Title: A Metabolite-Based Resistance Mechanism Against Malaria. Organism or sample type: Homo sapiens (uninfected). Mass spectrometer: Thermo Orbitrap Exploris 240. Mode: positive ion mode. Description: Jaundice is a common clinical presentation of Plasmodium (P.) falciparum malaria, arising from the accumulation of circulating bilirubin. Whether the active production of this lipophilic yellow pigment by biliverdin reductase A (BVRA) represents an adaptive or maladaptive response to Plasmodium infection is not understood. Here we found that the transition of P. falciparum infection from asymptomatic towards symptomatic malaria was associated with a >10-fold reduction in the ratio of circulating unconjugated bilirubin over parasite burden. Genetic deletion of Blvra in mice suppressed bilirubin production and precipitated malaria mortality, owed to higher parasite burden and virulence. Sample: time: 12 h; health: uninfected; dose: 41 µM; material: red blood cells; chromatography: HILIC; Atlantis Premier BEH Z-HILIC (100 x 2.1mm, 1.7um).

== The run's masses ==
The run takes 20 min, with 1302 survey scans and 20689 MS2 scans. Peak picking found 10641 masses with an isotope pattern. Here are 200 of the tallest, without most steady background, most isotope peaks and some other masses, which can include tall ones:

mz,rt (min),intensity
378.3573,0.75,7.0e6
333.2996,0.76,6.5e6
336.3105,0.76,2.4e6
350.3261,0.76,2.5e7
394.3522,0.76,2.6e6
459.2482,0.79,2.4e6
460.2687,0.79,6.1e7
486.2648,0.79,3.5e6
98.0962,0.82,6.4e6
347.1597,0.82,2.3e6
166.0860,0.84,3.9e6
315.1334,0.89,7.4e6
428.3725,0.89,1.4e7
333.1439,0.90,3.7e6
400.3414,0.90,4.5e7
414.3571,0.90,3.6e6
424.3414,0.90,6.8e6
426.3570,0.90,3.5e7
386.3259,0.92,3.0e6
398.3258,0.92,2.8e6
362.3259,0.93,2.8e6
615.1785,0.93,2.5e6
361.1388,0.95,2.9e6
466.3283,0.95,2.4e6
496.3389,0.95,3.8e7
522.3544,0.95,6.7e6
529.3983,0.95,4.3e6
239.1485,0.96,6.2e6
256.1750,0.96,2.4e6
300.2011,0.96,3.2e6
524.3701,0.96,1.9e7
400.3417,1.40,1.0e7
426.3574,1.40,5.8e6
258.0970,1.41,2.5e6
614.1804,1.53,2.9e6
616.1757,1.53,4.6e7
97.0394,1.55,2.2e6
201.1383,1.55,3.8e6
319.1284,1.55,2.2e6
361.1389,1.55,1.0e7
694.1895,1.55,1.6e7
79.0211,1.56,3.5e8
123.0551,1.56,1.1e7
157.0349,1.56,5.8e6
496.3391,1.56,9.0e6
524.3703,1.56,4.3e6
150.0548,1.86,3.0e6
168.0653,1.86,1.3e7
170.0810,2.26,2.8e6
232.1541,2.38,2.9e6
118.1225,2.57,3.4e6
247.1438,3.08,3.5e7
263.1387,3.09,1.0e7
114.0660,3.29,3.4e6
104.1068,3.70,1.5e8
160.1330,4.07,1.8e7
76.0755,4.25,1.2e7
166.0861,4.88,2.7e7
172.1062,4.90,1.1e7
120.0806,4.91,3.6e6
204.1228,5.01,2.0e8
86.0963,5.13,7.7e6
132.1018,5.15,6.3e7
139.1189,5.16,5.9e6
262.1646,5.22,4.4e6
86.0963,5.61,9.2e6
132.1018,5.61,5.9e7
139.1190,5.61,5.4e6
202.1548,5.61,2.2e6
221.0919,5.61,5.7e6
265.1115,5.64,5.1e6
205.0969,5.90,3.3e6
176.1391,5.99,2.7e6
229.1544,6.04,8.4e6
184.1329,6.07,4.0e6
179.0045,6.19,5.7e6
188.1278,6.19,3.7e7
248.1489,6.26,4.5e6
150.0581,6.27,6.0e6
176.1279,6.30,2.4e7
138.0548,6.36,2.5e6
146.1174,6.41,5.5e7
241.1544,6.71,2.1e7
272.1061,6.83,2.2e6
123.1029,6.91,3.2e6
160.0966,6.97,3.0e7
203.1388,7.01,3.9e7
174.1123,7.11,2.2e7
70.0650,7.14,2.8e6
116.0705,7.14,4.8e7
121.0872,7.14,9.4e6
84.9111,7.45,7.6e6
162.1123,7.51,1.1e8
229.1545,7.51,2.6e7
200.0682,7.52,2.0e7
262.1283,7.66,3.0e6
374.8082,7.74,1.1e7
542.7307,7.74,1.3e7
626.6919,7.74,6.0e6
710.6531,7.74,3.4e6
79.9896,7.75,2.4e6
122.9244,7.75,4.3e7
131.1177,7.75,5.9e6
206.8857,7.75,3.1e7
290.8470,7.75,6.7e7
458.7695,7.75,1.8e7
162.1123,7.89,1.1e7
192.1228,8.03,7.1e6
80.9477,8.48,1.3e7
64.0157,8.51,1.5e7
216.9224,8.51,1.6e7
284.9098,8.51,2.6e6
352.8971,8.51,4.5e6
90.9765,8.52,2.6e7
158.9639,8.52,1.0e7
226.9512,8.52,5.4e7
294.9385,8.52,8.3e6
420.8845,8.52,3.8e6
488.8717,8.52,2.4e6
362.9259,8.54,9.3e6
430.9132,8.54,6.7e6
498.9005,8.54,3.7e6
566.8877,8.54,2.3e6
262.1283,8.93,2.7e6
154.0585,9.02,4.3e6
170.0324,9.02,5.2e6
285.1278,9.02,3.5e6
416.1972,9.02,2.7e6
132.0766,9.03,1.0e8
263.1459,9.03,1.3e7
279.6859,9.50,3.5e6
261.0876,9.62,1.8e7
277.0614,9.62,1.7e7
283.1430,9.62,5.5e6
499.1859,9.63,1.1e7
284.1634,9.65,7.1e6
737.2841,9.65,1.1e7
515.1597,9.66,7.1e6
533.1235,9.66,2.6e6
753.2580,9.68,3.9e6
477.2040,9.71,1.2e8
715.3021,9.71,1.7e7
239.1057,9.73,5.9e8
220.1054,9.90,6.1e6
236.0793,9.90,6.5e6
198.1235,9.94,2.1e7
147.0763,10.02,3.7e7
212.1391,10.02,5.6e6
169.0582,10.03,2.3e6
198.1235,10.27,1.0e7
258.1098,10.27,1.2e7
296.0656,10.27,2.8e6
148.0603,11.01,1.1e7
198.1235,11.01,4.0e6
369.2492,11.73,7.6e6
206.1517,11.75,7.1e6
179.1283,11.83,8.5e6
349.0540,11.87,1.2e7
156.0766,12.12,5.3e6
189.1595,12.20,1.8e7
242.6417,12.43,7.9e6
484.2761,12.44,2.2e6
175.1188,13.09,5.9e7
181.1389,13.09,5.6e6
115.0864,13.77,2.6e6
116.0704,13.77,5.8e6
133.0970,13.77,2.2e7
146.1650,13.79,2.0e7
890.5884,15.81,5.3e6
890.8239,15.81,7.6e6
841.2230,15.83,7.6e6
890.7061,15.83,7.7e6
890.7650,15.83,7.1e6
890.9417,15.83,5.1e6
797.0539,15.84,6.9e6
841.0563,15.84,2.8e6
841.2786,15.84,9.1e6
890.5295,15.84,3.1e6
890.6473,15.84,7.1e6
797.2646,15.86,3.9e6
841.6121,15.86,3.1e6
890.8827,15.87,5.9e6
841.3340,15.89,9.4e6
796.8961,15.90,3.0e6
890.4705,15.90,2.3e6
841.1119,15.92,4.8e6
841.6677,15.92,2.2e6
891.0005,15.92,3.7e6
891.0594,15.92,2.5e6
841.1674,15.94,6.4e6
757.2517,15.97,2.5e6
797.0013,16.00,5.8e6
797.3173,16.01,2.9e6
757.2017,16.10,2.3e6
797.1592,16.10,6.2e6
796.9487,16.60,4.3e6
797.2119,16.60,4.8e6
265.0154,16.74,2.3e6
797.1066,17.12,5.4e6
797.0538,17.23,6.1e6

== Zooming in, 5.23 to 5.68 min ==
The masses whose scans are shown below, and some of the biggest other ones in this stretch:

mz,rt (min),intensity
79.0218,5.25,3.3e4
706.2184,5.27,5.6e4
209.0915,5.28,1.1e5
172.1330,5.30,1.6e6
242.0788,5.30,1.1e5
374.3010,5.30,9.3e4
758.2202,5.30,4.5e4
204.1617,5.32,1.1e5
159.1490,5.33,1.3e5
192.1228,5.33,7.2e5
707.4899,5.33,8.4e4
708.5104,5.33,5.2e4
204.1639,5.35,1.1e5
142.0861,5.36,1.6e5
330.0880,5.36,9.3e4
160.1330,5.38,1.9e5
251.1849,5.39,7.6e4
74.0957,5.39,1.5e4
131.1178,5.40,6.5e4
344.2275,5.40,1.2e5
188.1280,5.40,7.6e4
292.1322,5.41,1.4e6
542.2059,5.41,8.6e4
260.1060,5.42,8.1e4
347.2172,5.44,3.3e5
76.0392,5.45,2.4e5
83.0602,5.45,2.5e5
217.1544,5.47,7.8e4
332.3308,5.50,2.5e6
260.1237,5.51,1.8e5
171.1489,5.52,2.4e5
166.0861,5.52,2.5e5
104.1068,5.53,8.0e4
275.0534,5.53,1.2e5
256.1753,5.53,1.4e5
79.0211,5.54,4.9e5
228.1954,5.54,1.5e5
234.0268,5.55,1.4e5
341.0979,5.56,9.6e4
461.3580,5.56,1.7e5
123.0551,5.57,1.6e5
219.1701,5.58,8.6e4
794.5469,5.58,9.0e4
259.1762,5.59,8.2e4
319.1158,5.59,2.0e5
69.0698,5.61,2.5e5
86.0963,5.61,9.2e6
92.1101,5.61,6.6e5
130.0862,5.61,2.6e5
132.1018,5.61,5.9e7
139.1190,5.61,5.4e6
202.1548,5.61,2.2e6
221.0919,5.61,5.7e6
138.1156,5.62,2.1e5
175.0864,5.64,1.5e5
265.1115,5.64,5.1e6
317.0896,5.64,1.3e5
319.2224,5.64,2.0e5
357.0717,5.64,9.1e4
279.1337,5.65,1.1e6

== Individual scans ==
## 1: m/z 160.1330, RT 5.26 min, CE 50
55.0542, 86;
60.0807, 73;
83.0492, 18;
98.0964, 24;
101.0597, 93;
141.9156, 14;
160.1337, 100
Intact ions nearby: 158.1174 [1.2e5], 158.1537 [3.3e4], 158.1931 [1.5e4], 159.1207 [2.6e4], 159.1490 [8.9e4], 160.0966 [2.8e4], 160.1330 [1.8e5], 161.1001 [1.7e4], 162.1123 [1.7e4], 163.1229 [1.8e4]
Composition C8H18NO2+; not identified further.
Fragment ions:
- 160.1337: C8H18NO2+ precursor
- 101.0597: C5H9O2+ (loss of C3H9N)
- 98.0964: C6H12N+ (loss of C2H6O2)
- 83.0492: C5H7O+
- 60.0807: C3H10N+ (loss of C5H8O2)
- 55.0542: C4H7+ (loss of C4H11NO2)

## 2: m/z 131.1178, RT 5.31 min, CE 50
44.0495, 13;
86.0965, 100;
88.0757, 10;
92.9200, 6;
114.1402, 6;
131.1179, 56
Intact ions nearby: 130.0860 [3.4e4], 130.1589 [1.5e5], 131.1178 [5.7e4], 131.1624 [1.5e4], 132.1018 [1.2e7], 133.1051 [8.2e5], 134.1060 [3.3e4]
C6H15N2O+; most likely C6H14N2O as [M+H]+. No structure assigned. Likely class: Carboxylic acids and derivatives.
Fragment ions:
- 131.1179: C6H15N2O+ precursor
- 88.0757: C4H10NO+ (loss of C2H5N)
- 86.0965: C5H12N+ (loss of CH3NO)
- 44.0495: C2H6N+ (loss of C4H9NO)
Possible structures for C6H14N2O [M+H]+ (probability):
- isoleucinamide, CCC(C)C(N)C(N)=O 0.21
- CC(C)CC(N)C(N)=O 0.11
- none of these 0.68

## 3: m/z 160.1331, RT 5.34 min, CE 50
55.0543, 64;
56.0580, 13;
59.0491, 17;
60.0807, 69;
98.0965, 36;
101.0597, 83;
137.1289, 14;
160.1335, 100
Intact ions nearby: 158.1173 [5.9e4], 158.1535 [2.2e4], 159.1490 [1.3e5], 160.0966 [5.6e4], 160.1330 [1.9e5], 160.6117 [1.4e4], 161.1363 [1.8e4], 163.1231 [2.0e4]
Composition C8H18NO2+; not identified further.
Fragment ions:
- 160.1335: C8H18NO2+ precursor
- 101.0597: C5H9O2+ (loss of C3H9N)
- 98.0965: C6H12N+ (loss of C2H6O2)
- 60.0807: C3H10N+ (loss of C5H8O2)
- 59.0491: C3H7O+ (loss of C5H11NO)
- 55.0543: C4H7+ (loss of C4H11NO2)

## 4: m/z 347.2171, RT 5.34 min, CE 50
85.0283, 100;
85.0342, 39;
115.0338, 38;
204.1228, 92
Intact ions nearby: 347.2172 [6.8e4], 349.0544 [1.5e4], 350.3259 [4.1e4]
Composition C16H31N2O6+; not identified further.
Fragment ions:
- 204.1228: C9H18NO4+ (loss of C7H13NO2)
- 85.0283: C4H5O2+

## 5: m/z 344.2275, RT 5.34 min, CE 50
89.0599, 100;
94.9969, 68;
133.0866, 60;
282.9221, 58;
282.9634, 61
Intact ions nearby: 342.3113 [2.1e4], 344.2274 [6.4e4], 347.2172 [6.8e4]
heptaethylene glycol, OCCOCCOCCOCCOCCOCCOCCO; C14H30O8, [M+NH4]+. No standard was run.
Fragment ions:
- 133.0866: C6H13O3+ (*CCOCCOCCO)
- 89.0599: C4H9O2+ (*CCOCCO)
Possible structures for C14H30O8 [M+NH4]+ (probability):
- heptaethylene glycol, OCCOCCOCCOCCOCCOCCOCCO 0.96
- none of these 0.04

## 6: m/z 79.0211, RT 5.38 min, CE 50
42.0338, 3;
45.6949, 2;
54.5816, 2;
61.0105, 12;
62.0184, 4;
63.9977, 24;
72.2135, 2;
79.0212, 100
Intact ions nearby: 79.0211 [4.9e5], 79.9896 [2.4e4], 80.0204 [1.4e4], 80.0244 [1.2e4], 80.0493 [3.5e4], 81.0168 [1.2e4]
[M+H]+ of C2H6OS, probably Dimethyl sulfoxide, C[S+](C)[O-].
Fragment ions:
- 79.0212: C2H7OS+ precursor
- 61.0105: C2H5S+ (loss of H2O)
Possible structures for C2H6OS [M+H]+ (probability):
- Dimethyl sulfoxide, C[S+](C)[O-] 0.90
- none of these 0.10

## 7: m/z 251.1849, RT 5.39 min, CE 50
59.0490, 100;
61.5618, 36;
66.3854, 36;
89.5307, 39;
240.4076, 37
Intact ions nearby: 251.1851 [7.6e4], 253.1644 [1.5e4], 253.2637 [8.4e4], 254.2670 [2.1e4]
Composition C12H27O5+; not identified further. This scan alone may not settle the call. Some main peaks are unassigned, so the spectrum may be mixed.

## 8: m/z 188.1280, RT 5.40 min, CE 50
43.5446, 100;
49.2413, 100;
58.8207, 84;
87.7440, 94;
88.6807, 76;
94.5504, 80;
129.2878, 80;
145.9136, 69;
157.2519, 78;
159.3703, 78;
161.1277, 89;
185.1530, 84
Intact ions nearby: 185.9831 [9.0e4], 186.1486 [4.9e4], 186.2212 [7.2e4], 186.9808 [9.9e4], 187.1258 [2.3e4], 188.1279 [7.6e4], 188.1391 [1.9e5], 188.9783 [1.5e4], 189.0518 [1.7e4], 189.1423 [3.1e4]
Tentative composition C9H18NO3+. This scan alone may not settle the call. Some main peaks are unassigned, so the spectrum may be mixed. The spectrum may be mixed.

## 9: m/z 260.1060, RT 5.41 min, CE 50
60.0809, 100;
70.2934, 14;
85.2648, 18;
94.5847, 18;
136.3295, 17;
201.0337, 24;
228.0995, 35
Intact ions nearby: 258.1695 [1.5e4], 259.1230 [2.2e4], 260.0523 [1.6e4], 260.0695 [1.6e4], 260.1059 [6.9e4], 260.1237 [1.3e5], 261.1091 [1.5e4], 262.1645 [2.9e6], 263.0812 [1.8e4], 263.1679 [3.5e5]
Tentative composition C10H18N3O3S+. This scan alone may not settle the call. The spectrum may be mixed.
Fragment ions:
- 201.0337: C7H9N2O3S+ (loss of C3H9N)
- 60.0809: C3H10N+

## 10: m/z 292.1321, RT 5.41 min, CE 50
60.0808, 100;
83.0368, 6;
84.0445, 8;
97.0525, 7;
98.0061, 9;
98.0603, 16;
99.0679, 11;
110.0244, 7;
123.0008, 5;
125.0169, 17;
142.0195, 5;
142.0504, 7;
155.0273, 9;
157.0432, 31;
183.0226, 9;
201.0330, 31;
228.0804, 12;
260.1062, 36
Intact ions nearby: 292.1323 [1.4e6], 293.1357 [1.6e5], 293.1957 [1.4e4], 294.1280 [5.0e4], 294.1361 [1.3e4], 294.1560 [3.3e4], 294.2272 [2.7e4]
Precursor loses CH4O to 260.1062. Candidate ion formulas, none certain: C11H22N3O4S+, score 0.50. Top candidate: [M+H]+ of C11H21N3O4S. If C11H22N3O4S+: assigned product ions: 260.1062 C10H18N3O3S+, 228.0804 C9H14N3O2S+, 157.0432 C6H9N2OS+, 155.0273 C6H7N2OS+, 142.0504 C6H8NO3+, 125.0169 C5H5N2S+, 123.0008 C5H3N2S+, 110.0244 C5H4NO2+, 98.0603 C5H8NO+, 98.0061 C4H4NS+, 84.0445 C4H6NO+, 60.0808 C3H10N+. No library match.

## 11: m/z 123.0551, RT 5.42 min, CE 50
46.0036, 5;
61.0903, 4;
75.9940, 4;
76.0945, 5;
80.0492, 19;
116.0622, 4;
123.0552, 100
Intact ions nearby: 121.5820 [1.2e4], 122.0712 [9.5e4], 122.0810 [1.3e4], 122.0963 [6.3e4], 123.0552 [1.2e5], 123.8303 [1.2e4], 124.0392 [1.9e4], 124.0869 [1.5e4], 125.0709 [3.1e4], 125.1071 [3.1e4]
[M+H]+ of C6H6N2O; best candidate, uncertain: Nicotinamide, NC(=O)c1cccnc1.
Fragment ions:
- 123.0552: C6H7N2O+ precursor
- 80.0492: C5H6N+ (loss of HNCO)
Possible structures for C6H6N2O [M+H]+ (probability):
- Nicotinamide, NC(=O)c1cccnc1 0.54
- Isonicotinamide, NC(=O)c1ccncc1 0.12
- 4H-pyrrolo[1,2-e][1,2,5]oxadiazine, C1=NOc2cccn2C1 0.07
- none of these 0.27

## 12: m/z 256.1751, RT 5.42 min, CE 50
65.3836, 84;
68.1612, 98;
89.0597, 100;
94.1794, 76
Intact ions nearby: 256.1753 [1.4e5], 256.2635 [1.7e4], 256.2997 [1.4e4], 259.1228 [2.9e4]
Composition C10H26NO6+; not identified further. Another ion of the same compound would help confirm this. Some main peaks are unassigned, so the spectrum may be mixed.

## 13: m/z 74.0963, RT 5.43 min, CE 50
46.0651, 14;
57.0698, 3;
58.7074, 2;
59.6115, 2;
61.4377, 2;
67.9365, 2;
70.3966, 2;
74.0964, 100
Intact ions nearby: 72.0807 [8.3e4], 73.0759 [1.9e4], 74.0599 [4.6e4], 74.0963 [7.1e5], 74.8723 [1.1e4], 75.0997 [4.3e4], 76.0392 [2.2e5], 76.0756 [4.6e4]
Composition C4H12N+; not identified further.
Fragment ions:
- 74.0964: C4H12N+ precursor
- 57.0698: C4H9+ (loss of NH3)
- 46.0651: C2H8N+ (loss of C2H4)

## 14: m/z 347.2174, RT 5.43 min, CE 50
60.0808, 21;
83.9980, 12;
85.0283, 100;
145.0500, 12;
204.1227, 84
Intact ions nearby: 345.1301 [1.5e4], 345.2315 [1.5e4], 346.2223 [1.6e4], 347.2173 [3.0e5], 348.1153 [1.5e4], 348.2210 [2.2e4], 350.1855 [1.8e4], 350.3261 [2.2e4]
Composition C16H31N2O6+; not identified further.
Fragment ions:
- 204.1227: C9H18NO4+ (loss of C7H13NO2)
- 145.0500: C6H9O4+
- 85.0283: C4H5O2+
- 60.0808: C3H10N+

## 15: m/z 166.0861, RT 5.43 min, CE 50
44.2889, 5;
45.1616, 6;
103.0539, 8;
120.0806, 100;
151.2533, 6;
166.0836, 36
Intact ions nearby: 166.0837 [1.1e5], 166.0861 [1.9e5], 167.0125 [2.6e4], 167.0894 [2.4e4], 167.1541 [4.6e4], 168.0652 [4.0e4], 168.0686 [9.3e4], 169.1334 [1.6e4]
C9H12NO2+; most likely C9H11NO2 as [M+H]+. No structure assigned. This scan alone may not settle the call.
Fragment ions:
- 120.0806: C8H10N+ (loss of CH2O2)
- 103.0539: C8H7+ (loss of CH5NO2)
Possible structures for C9H11NO2 [M+H]+ (probability):
- Phenylalanine, NC(Cc1ccccc1)C(=O)O 0.33
- none of these 0.67

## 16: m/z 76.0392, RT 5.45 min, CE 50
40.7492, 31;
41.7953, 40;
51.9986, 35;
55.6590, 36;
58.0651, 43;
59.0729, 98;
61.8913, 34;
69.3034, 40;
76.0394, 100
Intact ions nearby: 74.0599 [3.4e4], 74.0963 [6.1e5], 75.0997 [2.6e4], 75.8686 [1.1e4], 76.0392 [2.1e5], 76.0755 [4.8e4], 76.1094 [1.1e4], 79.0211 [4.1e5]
Tentative composition C2H6NO2+. Some main peaks are unassigned, so the spectrum may be mixed.

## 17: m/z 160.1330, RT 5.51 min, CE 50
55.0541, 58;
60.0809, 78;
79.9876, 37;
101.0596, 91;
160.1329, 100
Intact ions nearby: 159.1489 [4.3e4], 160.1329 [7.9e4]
Composition C8H18NO2+; not identified further.
Fragment ions:
- 160.1329: C8H18NO2+ precursor
- 101.0596: C5H9O2+ (loss of C3H9N)
- 60.0809: C3H10N+ (loss of C5H8O2)
- 55.0541: C4H7+ (loss of C4H11NO2)

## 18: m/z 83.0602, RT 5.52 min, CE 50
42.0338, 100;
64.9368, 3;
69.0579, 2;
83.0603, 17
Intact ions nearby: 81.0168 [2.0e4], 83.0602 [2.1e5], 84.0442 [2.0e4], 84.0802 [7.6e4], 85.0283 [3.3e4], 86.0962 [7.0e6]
Composition C4H7N2+; not identified further.
Fragment ions:
- 83.0603: C4H7N2+ precursor
- 42.0338: C2H4N+ (loss of C2H3N)

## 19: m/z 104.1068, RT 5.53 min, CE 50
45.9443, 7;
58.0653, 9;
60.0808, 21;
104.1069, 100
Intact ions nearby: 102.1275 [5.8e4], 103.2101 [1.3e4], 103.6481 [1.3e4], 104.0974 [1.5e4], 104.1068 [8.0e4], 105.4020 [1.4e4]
Composition C5H14NO+; not identified further.
Fragment ions:
- 104.1069: C5H14NO+ precursor
- 60.0808: C3H10N+ (loss of C2H4O)
- 58.0653: C3H8N+ (loss of C2H6O)

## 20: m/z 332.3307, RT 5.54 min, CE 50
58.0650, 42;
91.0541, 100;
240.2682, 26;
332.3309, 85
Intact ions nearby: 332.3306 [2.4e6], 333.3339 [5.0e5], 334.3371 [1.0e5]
Composition C23H42N+; not identified further. Likely class: Benzene and substituted derivatives.
Fragment ions:
- 332.3309: C23H42N+ precursor
- 240.2682: C16H34N+ (loss of C7H8)
- 91.0541: C7H7+
- 58.0650: C3H8N+

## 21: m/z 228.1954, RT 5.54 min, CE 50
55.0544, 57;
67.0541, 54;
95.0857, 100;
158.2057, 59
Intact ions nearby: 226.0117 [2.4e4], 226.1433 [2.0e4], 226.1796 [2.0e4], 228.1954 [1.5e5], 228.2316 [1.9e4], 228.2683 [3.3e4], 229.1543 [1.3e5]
Composition C13H26NO2+; not identified further.
Fragment ions:
- 95.0857: C7H11+ (loss of C6H15NO2)
- 67.0541: C5H7+ (loss of C8H19NO2)
- 55.0544: C4H7+ (loss of C9H19NO2)

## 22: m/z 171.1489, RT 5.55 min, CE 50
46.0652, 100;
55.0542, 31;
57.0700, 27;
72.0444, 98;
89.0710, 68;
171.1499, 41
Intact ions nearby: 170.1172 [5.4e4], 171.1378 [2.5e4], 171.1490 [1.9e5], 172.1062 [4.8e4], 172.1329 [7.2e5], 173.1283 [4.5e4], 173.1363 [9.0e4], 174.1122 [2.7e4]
3-Cyclohexyl-1,1-dimethylurea, CN(C)C(=O)NC1CCCCC1; C9H18N2O, [M+H]+. No standard was run.
Fragment ions:
- 171.1499: C9H19N2O+ precursor
- 89.0710: C3H9N2O+ (loss of C6H10)
- 72.0444: C3H6NO+ (loss of C6H13N)
- 57.0700: C4H9+ (loss of C5H10N2O)
- 55.0542: C4H7+ (loss of C5H12N2O)
- 46.0652: C2H8N+ (loss of C7H11NO)
Possible structures for C9H18N2O [M+H]+ (probability):
- 3-Cyclohexyl-1,1-dimethylurea, CN(C)C(=O)NC1CCCCC1 0.91
- none of these 0.09

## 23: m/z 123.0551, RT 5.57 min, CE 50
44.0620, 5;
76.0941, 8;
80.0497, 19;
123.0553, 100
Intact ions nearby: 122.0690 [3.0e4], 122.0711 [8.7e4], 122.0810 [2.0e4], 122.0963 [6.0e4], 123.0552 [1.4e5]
C6H7N2O+; most likely C6H6N2O as [M+H]+. No structure assigned.
Fragment ions:
- 123.0553: C6H7N2O+ precursor
- 80.0497: C5H6N+ (loss of HNCO)
Possible structures for C6H6N2O [M+H]+ (probability):
- Nicotinamide, NC(=O)c1cccnc1 0.43
- Isonicotinamide, NC(=O)c1ccncc1 0.11
- 4H-pyrrolo[1,2-e][1,2,5]oxadiazine, C1=NOc2cccn2C1 0.09
- none of these 0.37

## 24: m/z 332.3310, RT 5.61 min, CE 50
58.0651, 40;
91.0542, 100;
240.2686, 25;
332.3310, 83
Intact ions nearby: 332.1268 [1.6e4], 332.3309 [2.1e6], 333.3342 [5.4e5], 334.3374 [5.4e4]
Benzyl-dimethyl-tetradecylammonium, CCCCCCCCCCCCCC[N+](C)(C)Cc1ccccc1 or a close isomer (C23H42N, [M]+).
Fragment ions:
- 332.3310: C23H42N+ precursor
- 240.2686: C16H34N+ (loss of C7H8)
- 91.0542: C7H7+
- 58.0651: C3H8N+

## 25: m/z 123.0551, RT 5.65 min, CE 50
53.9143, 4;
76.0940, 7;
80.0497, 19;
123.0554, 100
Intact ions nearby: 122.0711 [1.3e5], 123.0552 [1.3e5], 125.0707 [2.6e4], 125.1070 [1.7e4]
C6H7N2O+; most likely C6H6N2O as [M+H]+. No structure assigned.
Fragment ions:
- 123.0554: C6H7N2O+ precursor
- 80.0497: C5H6N+ (loss of HNCO)
Possible structures for C6H6N2O [M+H]+ (probability):
- Nicotinamide, NC(=O)c1cccnc1 0.43
- Isonicotinamide, NC(=O)c1ccncc1 0.10
- 4H-pyrrolo[1,2-e][1,2,5]oxadiazine, C1=NOc2cccn2C1 0.06
- none of these 0.41

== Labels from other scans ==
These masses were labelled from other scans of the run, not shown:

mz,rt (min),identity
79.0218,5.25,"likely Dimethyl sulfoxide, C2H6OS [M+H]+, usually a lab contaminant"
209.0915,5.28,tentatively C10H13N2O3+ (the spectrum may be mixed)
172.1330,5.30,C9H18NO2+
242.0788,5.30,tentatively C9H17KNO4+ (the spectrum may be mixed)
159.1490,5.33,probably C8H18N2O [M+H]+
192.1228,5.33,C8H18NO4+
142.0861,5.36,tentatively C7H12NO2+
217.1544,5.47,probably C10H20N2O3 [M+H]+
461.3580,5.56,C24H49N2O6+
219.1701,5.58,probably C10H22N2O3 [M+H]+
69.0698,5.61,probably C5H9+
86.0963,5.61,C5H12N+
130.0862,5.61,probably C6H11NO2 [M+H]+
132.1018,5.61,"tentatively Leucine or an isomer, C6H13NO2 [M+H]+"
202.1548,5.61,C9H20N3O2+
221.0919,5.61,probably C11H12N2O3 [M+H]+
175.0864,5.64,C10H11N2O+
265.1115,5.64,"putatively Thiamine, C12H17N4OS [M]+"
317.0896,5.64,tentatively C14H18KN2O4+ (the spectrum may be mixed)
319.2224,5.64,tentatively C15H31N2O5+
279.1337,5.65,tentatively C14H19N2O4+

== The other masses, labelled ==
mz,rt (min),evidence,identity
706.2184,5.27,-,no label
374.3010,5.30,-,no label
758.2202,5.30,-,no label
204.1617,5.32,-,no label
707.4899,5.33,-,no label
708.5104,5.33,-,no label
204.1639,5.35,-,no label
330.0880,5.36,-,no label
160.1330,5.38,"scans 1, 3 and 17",C8H18NO2+
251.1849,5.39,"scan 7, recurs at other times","probably C12H27O5+ (the spectrum may be mixed) (perhaps background, or a peak's tail)"
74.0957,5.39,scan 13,C4H12N+
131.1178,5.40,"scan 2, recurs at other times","probably C6H14N2O [M+H]+ (perhaps background, or a peak's tail)"
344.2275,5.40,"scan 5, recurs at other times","heptaethylene glycol, C14H30O8 [M+NH4]+, usually a lab contaminant (perhaps background, or a peak's tail)"
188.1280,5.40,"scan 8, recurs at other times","tentatively C9H18NO3+ (the spectrum may be mixed) (perhaps background, or a peak's tail)"
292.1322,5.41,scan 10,no label
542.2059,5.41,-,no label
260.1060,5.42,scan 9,tentatively C10H18N3O3S+ (the spectrum may be mixed)
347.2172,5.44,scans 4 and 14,C16H31N2O6+
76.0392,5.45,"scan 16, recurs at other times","tentatively C2H6NO2+ (the spectrum may be mixed) (perhaps background, or a peak's tail)"
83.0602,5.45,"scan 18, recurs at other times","C4H7N2+ (perhaps background, or a peak's tail)"
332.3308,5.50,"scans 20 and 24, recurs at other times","Benzyl-dimethyl-tetradecylammonium or an isomer, C23H42N [M]+, usually a lab contaminant (perhaps background, or a peak's tail)"
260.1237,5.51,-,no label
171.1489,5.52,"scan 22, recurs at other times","3-Cyclohexyl-1,1-dimethylurea, C9H18N2O [M+H]+ (perhaps background, or a peak's tail)"
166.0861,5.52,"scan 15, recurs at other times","probably C9H11NO2 [M+H]+ (perhaps background, or a peak's tail)"
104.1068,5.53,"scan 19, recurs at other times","C5H14NO+ (perhaps background, or a peak's tail)"
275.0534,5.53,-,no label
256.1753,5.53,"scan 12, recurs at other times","probably C10H26NO6+ (the spectrum may be mixed) (perhaps background, or a peak's tail)"
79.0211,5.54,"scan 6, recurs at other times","likely Dimethyl sulfoxide, C2H6OS [M+H]+, usually a lab contaminant (perhaps background, or a peak's tail)"
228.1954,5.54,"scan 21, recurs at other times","C13H26NO2+ (perhaps background, or a peak's tail)"
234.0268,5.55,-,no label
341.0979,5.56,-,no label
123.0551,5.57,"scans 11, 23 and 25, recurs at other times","tentatively Nicotinamide, C6H6N2O [M+H]+ (perhaps background, or a peak's tail)"
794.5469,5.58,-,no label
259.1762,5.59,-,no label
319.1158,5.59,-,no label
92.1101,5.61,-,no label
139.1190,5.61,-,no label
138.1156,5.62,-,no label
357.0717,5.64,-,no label